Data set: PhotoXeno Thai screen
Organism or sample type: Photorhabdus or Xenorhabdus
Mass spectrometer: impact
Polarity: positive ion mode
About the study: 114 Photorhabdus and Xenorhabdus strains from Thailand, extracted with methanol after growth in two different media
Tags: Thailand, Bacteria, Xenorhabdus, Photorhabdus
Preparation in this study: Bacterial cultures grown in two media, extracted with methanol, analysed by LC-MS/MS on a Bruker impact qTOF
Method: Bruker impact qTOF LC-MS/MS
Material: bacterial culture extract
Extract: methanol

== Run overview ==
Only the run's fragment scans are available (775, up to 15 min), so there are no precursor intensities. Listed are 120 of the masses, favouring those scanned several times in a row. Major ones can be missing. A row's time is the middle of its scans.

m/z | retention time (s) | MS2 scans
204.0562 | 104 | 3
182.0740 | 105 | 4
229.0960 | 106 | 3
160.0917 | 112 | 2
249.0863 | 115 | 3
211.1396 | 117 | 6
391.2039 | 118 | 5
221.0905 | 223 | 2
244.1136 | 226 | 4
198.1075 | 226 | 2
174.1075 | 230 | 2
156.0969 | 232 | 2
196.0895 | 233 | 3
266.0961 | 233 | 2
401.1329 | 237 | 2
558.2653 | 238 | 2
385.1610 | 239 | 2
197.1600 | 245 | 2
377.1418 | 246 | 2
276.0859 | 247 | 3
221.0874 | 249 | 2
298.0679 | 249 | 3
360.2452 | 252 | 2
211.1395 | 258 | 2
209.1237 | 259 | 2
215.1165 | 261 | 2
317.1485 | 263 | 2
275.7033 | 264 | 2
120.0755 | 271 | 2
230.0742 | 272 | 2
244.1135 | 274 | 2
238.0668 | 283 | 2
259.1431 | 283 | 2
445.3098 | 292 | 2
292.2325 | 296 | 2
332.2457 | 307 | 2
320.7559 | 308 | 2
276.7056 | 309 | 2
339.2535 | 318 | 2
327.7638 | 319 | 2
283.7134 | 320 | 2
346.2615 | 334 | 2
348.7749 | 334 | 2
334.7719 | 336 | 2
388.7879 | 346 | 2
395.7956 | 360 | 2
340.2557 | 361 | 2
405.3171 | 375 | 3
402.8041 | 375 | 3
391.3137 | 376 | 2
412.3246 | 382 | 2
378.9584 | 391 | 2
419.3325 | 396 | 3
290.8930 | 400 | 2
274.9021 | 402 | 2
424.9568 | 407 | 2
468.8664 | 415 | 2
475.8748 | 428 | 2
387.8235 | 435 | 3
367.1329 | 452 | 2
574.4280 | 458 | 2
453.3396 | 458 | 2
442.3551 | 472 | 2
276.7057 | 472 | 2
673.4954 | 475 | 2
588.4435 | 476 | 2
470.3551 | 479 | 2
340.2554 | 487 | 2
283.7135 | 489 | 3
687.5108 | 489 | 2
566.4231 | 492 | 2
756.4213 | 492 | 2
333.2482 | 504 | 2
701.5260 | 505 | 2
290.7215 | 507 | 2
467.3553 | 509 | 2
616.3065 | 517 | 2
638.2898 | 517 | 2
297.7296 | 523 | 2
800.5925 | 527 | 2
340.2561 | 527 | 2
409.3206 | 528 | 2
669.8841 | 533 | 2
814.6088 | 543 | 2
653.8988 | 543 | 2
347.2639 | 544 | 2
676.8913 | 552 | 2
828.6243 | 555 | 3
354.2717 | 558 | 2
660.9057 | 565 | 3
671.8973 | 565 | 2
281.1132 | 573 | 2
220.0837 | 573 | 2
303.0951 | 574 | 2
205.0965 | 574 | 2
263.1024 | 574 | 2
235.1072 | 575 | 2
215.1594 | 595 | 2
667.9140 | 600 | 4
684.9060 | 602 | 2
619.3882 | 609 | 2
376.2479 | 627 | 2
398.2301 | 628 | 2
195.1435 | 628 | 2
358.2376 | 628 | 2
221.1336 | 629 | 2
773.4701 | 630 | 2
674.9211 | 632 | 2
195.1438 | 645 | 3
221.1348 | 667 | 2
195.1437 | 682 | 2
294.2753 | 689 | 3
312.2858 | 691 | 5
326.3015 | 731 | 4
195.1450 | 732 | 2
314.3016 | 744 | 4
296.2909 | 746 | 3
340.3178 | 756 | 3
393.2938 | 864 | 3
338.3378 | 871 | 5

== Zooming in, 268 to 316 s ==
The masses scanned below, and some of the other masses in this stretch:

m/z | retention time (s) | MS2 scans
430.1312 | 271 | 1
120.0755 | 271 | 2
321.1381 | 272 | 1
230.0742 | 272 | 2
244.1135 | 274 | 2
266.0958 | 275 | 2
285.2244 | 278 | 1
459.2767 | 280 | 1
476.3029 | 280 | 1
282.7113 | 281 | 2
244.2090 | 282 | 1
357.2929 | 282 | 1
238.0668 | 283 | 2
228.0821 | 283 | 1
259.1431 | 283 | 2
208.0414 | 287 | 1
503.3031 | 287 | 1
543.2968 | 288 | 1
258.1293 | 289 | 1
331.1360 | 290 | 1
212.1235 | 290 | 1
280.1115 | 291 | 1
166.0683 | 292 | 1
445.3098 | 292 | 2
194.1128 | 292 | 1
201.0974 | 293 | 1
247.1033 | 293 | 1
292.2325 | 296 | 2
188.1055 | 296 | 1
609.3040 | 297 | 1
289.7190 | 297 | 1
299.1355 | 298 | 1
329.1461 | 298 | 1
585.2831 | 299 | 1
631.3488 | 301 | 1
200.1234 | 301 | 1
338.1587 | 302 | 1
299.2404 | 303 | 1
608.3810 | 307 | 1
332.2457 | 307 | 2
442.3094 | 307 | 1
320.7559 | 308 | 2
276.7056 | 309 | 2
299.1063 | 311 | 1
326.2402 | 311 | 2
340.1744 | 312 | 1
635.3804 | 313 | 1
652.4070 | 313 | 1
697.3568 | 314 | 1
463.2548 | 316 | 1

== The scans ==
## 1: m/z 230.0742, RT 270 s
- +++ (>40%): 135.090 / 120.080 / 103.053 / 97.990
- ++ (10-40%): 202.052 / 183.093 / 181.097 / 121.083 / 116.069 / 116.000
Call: Low-mass fragments fit 116.069 C5H10NO2+. No confident formula. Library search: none.

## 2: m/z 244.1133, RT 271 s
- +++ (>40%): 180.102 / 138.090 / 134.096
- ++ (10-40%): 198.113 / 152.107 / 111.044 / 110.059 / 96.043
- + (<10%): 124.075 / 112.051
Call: Ion C11H18NO5+, likely [M+H]+ of C11H17NO5; structure open. This scan alone may not settle the call. (p = 0.70).
Fragment ions:
- 96.043 = C5H6NO+
- 110.059 = C6H8NO+
- 111.044 = C6H7O2+
- 124.075 = C7H10NO+
- 134.096 = C9H12N+
- 138.090 = C8H12NO+
- 152.107 = C9H14NO+ (C2H4O4 lost)
- 180.102 = C10H14NO2+ (CH2O2 + H2O lost)
- 198.113 = C10H16NO3+ (CH2O2 lost)

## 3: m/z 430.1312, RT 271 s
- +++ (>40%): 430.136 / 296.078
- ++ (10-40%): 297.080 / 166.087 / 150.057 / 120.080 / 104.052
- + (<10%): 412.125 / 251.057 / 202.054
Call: [M+H]+ of C19H19N5O7, probably O=c1[nH]c(=O)c2nc(-c3c[nH]c4ccccc34)c(=O)n(CC(O)C(O)C(O)CO)c2[nH]1. (p = 0.72). Class: Pteridines and derivatives.
Fragment ions:
- 120.080 = C8H10N+
- 166.087 = C9H12NO2+
- 412.125 = C19H18N5O6+ (H2O lost)
- 430.136 = C19H20N5O7+ (precursor)
Chance of each structure for C19H19N5O7 [M+H]+:
- O=c1[nH]c(=O)c2nc(-c3c[nH]c4ccccc34)c(=O)n(CC(O)C(O)C(O)CO)c2[nH]1: 72%
- something else: 28%

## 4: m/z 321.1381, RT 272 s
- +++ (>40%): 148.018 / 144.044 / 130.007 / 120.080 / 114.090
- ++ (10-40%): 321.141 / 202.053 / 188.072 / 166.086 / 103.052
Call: No confident formula. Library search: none.

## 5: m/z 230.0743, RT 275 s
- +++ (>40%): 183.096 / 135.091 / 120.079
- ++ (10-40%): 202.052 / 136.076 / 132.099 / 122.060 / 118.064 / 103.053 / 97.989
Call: Neutral losses: H3PO4 to 132.099. No confident formula. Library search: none.

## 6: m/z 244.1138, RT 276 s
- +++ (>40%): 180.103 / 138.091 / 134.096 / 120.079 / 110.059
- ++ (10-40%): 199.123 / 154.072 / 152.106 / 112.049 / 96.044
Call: Ion C11H18NO5+, likely [M+H]+ of C11H17NO5; structure open. This scan alone may not settle the call. (p = 0.77).
Fragment ions:
- 96.044 = C5H6NO+
- 110.059 = C6H8NO+
- 120.079 = C8H10N+
- 134.096 = C9H12N+
- 138.091 = C8H12NO+
- 152.106 = C9H14NO+ (C2H4O4 lost)
- 154.072 = C4H12NO5+ (C7H6 lost)
- 180.103 = C10H14NO2+ (CH2O2 + H2O lost)

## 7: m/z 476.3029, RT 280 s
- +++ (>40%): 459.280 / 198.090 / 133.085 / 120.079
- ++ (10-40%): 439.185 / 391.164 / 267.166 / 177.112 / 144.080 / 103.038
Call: Tentative composition C20H46NO11+. (p = 0.58).
Fragment ions:
- 103.038 = C4H7O3+
- 133.085 = C6H13O3+
- 177.112 = C8H17O4+
- 198.090 = C13H12NO+
- 459.280 = C20H43O11+ (NH3 lost)

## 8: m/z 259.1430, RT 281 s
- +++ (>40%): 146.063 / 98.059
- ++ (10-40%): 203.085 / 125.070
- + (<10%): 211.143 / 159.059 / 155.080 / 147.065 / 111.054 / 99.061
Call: Ranked ion formulas (unconfirmed): C12H23N2O2S+ 0.09. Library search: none.

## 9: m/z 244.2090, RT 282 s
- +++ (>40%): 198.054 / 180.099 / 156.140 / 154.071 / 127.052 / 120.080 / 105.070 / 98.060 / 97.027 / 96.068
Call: No confident formula. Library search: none.

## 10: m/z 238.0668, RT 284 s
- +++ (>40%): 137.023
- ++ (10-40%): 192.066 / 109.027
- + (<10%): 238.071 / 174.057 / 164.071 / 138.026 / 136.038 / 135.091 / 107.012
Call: Ion C11H12NO5+, likely [M+H]+ of C11H11NO5; structure open. (p = 0.98). Class: Carboxylic acids and derivatives.
Fragment ions:
- 109.027 = C6H5O2+
- 136.038 = C7H6NO2+
- 137.023 = C7H5O3+
- 192.066 = C10H10NO3+ (CH2O2 lost)
- 238.071 = C11H12NO5+ (precursor)
Chance of each structure for C11H11NO5 [M+H]+:
- CC1OC(c2cccc(O)c2O)=NC1C(=O)O: 19%
- something else: 81%

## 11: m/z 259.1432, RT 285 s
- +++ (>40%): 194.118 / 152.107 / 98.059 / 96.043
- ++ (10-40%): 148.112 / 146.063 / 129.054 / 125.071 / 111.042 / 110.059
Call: Ranked ion formulas (unconfirmed): C15H19N2O2+ 0.62. If right, neutral C15H18N2O2, [M+H]+. If C15H19N2O2+: fragments: 194.118 C11H16NO2+, 152.107 C9H14NO+, 148.112 C10H14N+, 125.071 C6H9N2O+, 111.042 C6H7O2+, 110.059 C6H8NO+, 98.059 C5H8NO+, 96.043 C5H6NO+. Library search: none.

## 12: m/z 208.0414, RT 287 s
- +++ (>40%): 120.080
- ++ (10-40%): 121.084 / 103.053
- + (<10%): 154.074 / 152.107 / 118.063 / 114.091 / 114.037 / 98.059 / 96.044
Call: Formula only (level 4): ion C10H10NO2S+; adduct uncertain.
Fragment ions:
- 96.044 = C5H6NO+
- 103.053 = C8H7+
- 118.063 = C8H8N+ (C2H2O2S lost)
- 120.080 = C8H10N+ (C2O2S lost)

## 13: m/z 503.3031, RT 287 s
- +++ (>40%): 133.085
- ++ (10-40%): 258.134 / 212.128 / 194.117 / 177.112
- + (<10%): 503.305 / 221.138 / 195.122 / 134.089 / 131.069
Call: [M+H]+ of C22H46O12, probably undecaethylene glycol, OCCOCCOCCOCCOCCOCCOCCOCCOCCOCCOCCO. (p = 0.82). Class: Organooxygen compounds.
Fragment ions:
- 131.069 = C6H11O3+
- 133.085 = C6H13O3+
- 177.112 = C8H17O4+
- 221.138 = C10H21O5+
- 503.305 = C22H47O12+ (precursor)
Chance of each structure for C22H46O12 [M+H]+:
- undecaethylene glycol, OCCOCCOCCOCCOCCOCCOCCOCCOCCOCCOCCO: 82%
- something else: 18%

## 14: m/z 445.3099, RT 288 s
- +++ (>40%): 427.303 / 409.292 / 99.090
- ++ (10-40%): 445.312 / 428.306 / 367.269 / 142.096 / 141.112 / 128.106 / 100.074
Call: Tentative composition C20H41N6O5+. Another ion of the same compound would help confirm this. (p = 0.76).
Fragment ions:
- 99.090 = C5H11N2+
- 100.074 = C5H10NO+
- 128.106 = C7H14NO+
- 141.112 = C6H13N4+
- 142.096 = C6H12N3O+
- 367.269 = C19H35N4O3+ (CH6N2O2 lost)
- 409.292 = C20H37N6O3+ (2 H2O lost)
- 427.303 = C20H39N6O4+ (H2O lost)
- 445.312 = C20H41N6O5+ (precursor)

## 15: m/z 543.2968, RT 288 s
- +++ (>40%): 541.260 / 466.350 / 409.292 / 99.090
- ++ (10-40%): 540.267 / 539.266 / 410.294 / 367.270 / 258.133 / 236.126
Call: Tentative composition C24H47O13+. This scan alone may not settle the call. Some main peaks are unassigned, so the spectrum may be mixed.

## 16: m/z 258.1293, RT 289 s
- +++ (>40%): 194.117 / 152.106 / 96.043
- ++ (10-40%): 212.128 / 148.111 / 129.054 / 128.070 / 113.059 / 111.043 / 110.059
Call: Ion C12H20NO5+, likely [M+H]+ of C12H19NO5; structure open. (p = 0.73).
Fragment ions:
- 96.043 = C5H6NO+
- 110.059 = C6H8NO+
- 111.043 = C6H7O2+
- 113.059 = C6H9O2+
- 128.070 = C6H10NO2+
- 129.054 = C6H9O3+
- 148.111 = C10H14N+
- 152.106 = C9H14NO+
- 194.117 = C11H16NO2+ (CH2O2 + H2O lost)
- 212.128 = C11H18NO3+ (CH2O2 lost)

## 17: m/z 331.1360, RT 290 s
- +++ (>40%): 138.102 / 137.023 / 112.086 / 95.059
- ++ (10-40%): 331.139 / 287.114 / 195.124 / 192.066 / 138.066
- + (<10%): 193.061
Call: Ion C16H19N4O4+, likely [M+H]+ of C16H18N4O4; structure open. (p = 0.92). Class: Carboxylic acids and derivatives.
Fragment ions:
- 95.059 = C5H7N2+
- 112.086 = C5H10N3+
- 137.023 = C7H5O3+
- 138.066 = C6H8N3O+
- 138.102 = C7H12N3+
- 192.066 = C10H10NO3+
- 193.061 = C9H9N2O3+
- 195.124 = C9H15N4O+
- 287.114 = C14H15N4O3+ (C2H4O lost)
- 331.139 = C16H19N4O4+ (precursor)
Chance of each structure for C16H18N4O4 [M+H]+:
- CC1OC(c2cccc(O)c2O)=NC1C(=O)NCCc1cnc[nH]1: 15%
- something else: 85%

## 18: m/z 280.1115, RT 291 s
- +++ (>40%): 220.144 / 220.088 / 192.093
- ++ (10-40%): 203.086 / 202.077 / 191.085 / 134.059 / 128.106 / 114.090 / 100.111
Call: Elutes with scan 16, and the two masses fit one molecule, C12H19NO5, as [M+H]+ there and [M+Na]+ here. The ion is then C12H19NNaO5+.

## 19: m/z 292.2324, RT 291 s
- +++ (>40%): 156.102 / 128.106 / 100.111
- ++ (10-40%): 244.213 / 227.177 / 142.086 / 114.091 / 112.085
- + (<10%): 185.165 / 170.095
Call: Low-mass fragments fit 100.111 C6H14N+. No confident formula. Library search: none.

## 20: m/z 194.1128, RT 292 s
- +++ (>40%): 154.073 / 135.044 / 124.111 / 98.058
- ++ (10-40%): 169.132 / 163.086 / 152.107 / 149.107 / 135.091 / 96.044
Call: No confident formula. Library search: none.

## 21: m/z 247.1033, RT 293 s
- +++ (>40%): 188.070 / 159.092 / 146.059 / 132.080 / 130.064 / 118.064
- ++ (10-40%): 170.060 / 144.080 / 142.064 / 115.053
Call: [M+H]+ of C13H14N2O3; a weak lead is N-Acetyltryptophan, CC(=O)NC(Cc1c[nH]c2ccccc12)C(=O)O or something close to it. (p = 0.66).
Fragment ions:
- 115.053 = C9H7+
- 118.064 = C8H8N+
- 130.064 = C9H8N+
- 132.080 = C9H10N+
- 142.064 = C10H8N+
- 144.080 = C10H10N+
- 146.059 = C9H8NO+
- 159.092 = C10H11N2+ (C3H4O3 lost)
- 170.060 = C11H8NO+ (C2H7NO2 lost)
- 188.070 = C11H10NO2+ (C2H5NO lost)

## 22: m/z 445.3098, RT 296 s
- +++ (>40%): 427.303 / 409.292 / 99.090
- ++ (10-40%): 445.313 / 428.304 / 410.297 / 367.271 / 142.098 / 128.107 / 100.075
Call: Tentative composition C20H41N6O5+. Another ion of the same compound would help confirm this. (p = 0.90).
Fragment ions:
- 99.090 = C5H11N2+
- 100.075 = C5H10NO+
- 128.107 = C7H14NO+
- 142.098 = C6H12N3O+
- 367.271 = C19H35N4O3+ (CH6N2O2 lost)
- 409.292 = C20H37N6O3+ (2 H2O lost)
- 427.303 = C20H39N6O4+ (H2O lost)
- 445.313 = C20H41N6O5+ (precursor)

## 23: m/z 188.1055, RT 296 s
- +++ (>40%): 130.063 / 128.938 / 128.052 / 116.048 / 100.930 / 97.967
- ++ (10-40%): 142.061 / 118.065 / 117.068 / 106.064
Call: Tentative composition C12H14NO+. Some main peaks are unassigned, so the spectrum may be mixed.

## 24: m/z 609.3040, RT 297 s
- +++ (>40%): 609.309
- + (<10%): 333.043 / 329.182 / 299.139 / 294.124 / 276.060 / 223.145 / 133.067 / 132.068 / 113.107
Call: Tentative composition C26H50NaO14+. Another ion of the same compound would help confirm this.

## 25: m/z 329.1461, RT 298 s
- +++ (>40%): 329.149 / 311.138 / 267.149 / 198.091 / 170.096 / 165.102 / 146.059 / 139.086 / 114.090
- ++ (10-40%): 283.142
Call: Ion C18H21N2O4+, likely [M+H]+ of C18H20N2O4; structure open. (p = 0.79).
Fragment ions:
- 114.090 = C6H12NO+
- 139.086 = C7H11N2O+
- 146.059 = C9H8NO+
- 165.102 = C9H13N2O+
- 170.096 = C12H12N+
- 198.091 = C13H12NO+
- 267.149 = C17H19N2O+ (CH2O3 lost)
- 283.142 = C17H19N2O2+ (CH2O2 lost)
- 311.138 = C18H19N2O3+ (H2O lost)
- 329.149 = C18H21N2O4+ (precursor)

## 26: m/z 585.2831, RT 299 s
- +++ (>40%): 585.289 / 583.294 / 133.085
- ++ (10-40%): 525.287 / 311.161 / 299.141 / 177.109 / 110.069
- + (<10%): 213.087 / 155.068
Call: Tentative composition C24H50KO13+. Another ion of the same compound would help confirm this.

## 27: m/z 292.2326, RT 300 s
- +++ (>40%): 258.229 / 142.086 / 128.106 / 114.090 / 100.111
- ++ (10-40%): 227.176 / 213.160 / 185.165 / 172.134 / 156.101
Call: Low-mass fragments fit 100.111 C6H14N+. No confident formula. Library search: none.

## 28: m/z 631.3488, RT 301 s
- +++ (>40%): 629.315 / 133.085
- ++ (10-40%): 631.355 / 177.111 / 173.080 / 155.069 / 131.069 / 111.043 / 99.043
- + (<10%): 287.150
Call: Ion C28H55O15+, likely [M+H]+ of C28H54O15; structure open. (p = 0.72).
Fragment ions:
- 99.043 = C5H7O2+
- 111.043 = C6H7O2+
- 131.069 = C6H11O3+
- 133.085 = C6H13O3+
- 155.069 = C8H11O3+
- 173.080 = C8H13O4+
- 177.111 = C8H17O4+
- 287.150 = C14H23O6+
- 631.355 = C28H55O15+ (precursor)
Chance of each structure for C28H54O15 [M+H]+:
- OCCOCCOCCOCCOCCOCCOC1COC2C(OCCOCCOCCOCCOCCO)COC12 (in silico): 5%
- O=C(O)CCCCC(=O)OCCOCCOCCOCCOCCOCCOCCOCCOCCOCCOCCO: 4%
- O=C(CCCCC(=O)OCCOCCOCCOCCOCCOCCO)OCCOCCOCCOCCOCCO (in silico): 3%
- something else: 88%

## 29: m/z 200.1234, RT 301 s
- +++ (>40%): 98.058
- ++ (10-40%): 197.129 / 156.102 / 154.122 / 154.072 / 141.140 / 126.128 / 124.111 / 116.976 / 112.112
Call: Low-mass fragments fit 126.128 C8H16N+, 112.112 C7H14N+. No confident formula. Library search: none.

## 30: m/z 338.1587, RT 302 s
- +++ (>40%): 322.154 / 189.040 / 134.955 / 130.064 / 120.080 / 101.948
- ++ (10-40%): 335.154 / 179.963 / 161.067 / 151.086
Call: No confident formula. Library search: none.

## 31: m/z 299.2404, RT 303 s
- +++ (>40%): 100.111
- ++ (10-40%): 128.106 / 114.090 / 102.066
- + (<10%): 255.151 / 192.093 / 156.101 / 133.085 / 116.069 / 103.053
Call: Low-mass fragments fit 116.069 C5H10NO2+, 100.111 C6H14N+. No confident formula. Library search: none.

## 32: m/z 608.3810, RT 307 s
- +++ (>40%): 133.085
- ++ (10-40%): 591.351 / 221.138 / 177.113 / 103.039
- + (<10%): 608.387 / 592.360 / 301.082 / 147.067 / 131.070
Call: [M+NH4]+ of C26H54O14, probably HO-PEG13-OH, OCCOCCOCCOCCOCCOCCOCCOCCOCCOCCOCCOCCOCCO. (p = 0.76).
Fragment ions:
- 103.039 = C4H7O3+
- 131.070 = C6H11O3+
- 133.085 = C6H13O3+
- 177.113 = C8H17O4+
- 221.138 = C10H21O5+
- 591.351 = C26H55O14+ (NH3 lost)
- 608.387 = C26H58NO14+ (precursor)
Chance of each structure for C26H54O14 [M+NH4]+:
- HO-PEG13-OH, OCCOCCOCCOCCOCCOCCOCCOCCOCCOCCOCCOCCOCCO: 76%
- something else: 24%

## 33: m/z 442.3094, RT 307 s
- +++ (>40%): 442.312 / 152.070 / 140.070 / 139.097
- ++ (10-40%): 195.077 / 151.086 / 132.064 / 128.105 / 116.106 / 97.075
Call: Low-mass fragments fit 132.064 C5H10NO3+. No confident formula. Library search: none.

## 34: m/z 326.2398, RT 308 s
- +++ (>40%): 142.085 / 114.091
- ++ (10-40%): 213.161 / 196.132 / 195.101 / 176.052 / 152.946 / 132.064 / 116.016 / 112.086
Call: Low-mass fragments fit 132.064 C5H10NO3+. No confident formula. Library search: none.

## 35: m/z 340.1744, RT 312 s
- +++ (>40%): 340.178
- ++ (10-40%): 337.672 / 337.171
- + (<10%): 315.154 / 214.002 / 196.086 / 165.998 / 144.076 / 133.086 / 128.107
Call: No confident formula. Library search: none.

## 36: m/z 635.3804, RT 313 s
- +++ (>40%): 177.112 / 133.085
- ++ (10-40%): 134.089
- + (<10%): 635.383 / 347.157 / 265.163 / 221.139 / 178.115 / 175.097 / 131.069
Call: Ion formula C28H59O15+; adduct and structure open. (p = 1.00). Class: Organooxygen compounds.
Fragment ions:
- 131.069 = C6H11O3+
- 133.085 = C6H13O3+
- 175.097 = C8H15O4+
- 177.112 = C8H17O4+
- 221.139 = C10H21O5+
- 635.383 = C28H59O15+ (precursor)

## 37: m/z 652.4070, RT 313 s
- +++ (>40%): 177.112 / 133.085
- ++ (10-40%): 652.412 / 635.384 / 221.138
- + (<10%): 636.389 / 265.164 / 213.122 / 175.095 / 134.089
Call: [M+NH4]+ of C28H58O15; best candidate, uncertain: HO-PEG14-OH, OCCOCCOCCOCCOCCOCCOCCOCCOCCOCCOCCOCCOCCOCCO. (p = 0.51). Class: Organooxygen compounds.
Fragment ions:
- 133.085 = C6H13O3+
- 175.095 = C8H15O4+
- 177.112 = C8H17O4+
- 221.138 = C10H21O5+
- 265.164 = C12H25O6+
- 635.384 = C28H59O15+ (NH3 lost)
- 652.412 = C28H62NO15+ (precursor)
Chance of each structure for C28H58O15 [M+NH4]+:
- HO-PEG14-OH, OCCOCCOCCOCCOCCOCCOCCOCCOCCOCCOCCOCCOCCOCCO: 51%
- something else: 49%

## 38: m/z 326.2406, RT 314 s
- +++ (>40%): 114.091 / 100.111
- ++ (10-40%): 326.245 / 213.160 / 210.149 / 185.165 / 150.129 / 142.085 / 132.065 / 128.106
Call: Low-mass fragments fit 100.111 C6H14N+. Ranked ion formulas (unconfirmed): C17H32N3O3+ 0.24. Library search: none.

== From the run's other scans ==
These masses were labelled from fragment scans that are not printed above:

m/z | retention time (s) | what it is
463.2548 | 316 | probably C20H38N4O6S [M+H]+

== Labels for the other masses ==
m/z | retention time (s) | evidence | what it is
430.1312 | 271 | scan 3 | likely O=c1[nH]c(=O)c2nc(-c3c[nH]c4ccccc34)c(=O)n(CC(O)C(O)C(O)CO)c2[nH]1, C19H19N5O7 [M+H]+
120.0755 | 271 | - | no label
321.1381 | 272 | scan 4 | no label
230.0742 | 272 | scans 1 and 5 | no label
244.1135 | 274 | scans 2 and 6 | probably C11H17NO5 [M+H]+
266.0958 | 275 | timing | probably [M+Na]+ of the molecule that gives 244.1135 (C11H17NO5)
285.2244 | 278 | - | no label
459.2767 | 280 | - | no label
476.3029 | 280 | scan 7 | tentatively C20H46NO11+
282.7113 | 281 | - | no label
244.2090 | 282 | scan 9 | no label
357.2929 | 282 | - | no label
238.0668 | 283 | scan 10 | probably C11H11NO5 [M+H]+
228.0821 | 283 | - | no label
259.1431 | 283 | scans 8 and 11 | no label
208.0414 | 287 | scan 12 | C10H10NO2S+
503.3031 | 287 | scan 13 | likely undecaethylene glycol, C22H46O12 [M+H]+, usually a lab contaminant
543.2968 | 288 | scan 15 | tentatively C24H47O13+ (the spectrum may be mixed)
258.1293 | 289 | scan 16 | probably C12H19NO5 [M+H]+
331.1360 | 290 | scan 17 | probably C16H18N4O4 [M+H]+
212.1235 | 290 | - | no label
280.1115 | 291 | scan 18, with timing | probably [M+Na]+ of the molecule that gives 258.1293 (C12H19NO5)
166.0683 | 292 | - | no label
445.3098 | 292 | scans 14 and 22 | tentatively C20H41N6O5+
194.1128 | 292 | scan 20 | no label
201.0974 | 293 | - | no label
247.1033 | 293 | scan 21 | tentatively N-Acetyltryptophan or an isomer, C13H14N2O3 [M+H]+
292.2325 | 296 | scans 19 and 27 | no label
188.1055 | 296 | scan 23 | tentatively C12H14NO+ (the spectrum may be mixed)
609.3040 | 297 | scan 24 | tentatively C26H50NaO14+
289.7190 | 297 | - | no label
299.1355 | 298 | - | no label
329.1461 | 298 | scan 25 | probably C18H20N2O4 [M+H]+
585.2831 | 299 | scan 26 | tentatively C24H50KO13+
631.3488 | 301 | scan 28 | probably C28H54O15 [M+H]+
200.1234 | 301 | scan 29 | no label
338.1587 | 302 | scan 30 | no label
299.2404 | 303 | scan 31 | no label
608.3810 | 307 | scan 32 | likely HO-PEG13-OH, C26H54O14 [M+NH4]+, usually a lab contaminant
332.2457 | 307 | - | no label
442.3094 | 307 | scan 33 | no label
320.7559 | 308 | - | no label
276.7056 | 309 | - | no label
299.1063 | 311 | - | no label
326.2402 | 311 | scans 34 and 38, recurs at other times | no label (perhaps background, or a peak's tail)
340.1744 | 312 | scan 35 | no label
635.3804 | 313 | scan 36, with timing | probably [M+H]+ of the molecule that gives 652.4070 (tentatively HO-PEG14-OH), usually a lab contaminant
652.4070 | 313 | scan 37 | tentatively HO-PEG14-OH, C28H58O15 [M+NH4]+, usually a lab contaminant
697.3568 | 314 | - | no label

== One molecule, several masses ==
- At 274 s, 2 masses probably come from one molecule, C11H17NO5: 244.1135 [M+H]+ and 266.0958 [M+Na]+.
- At 289 s, 2 masses probably come from one molecule, C12H19NO5: 258.1293 [M+H]+ and 280.1115 [M+Na]+.
- At 313 s, 2 masses probably come from one molecule, tentatively HO-PEG14-OH (C28H58O15), usually a lab contaminant: 652.4070 [M+NH4]+ and 635.3804 [M+H]+.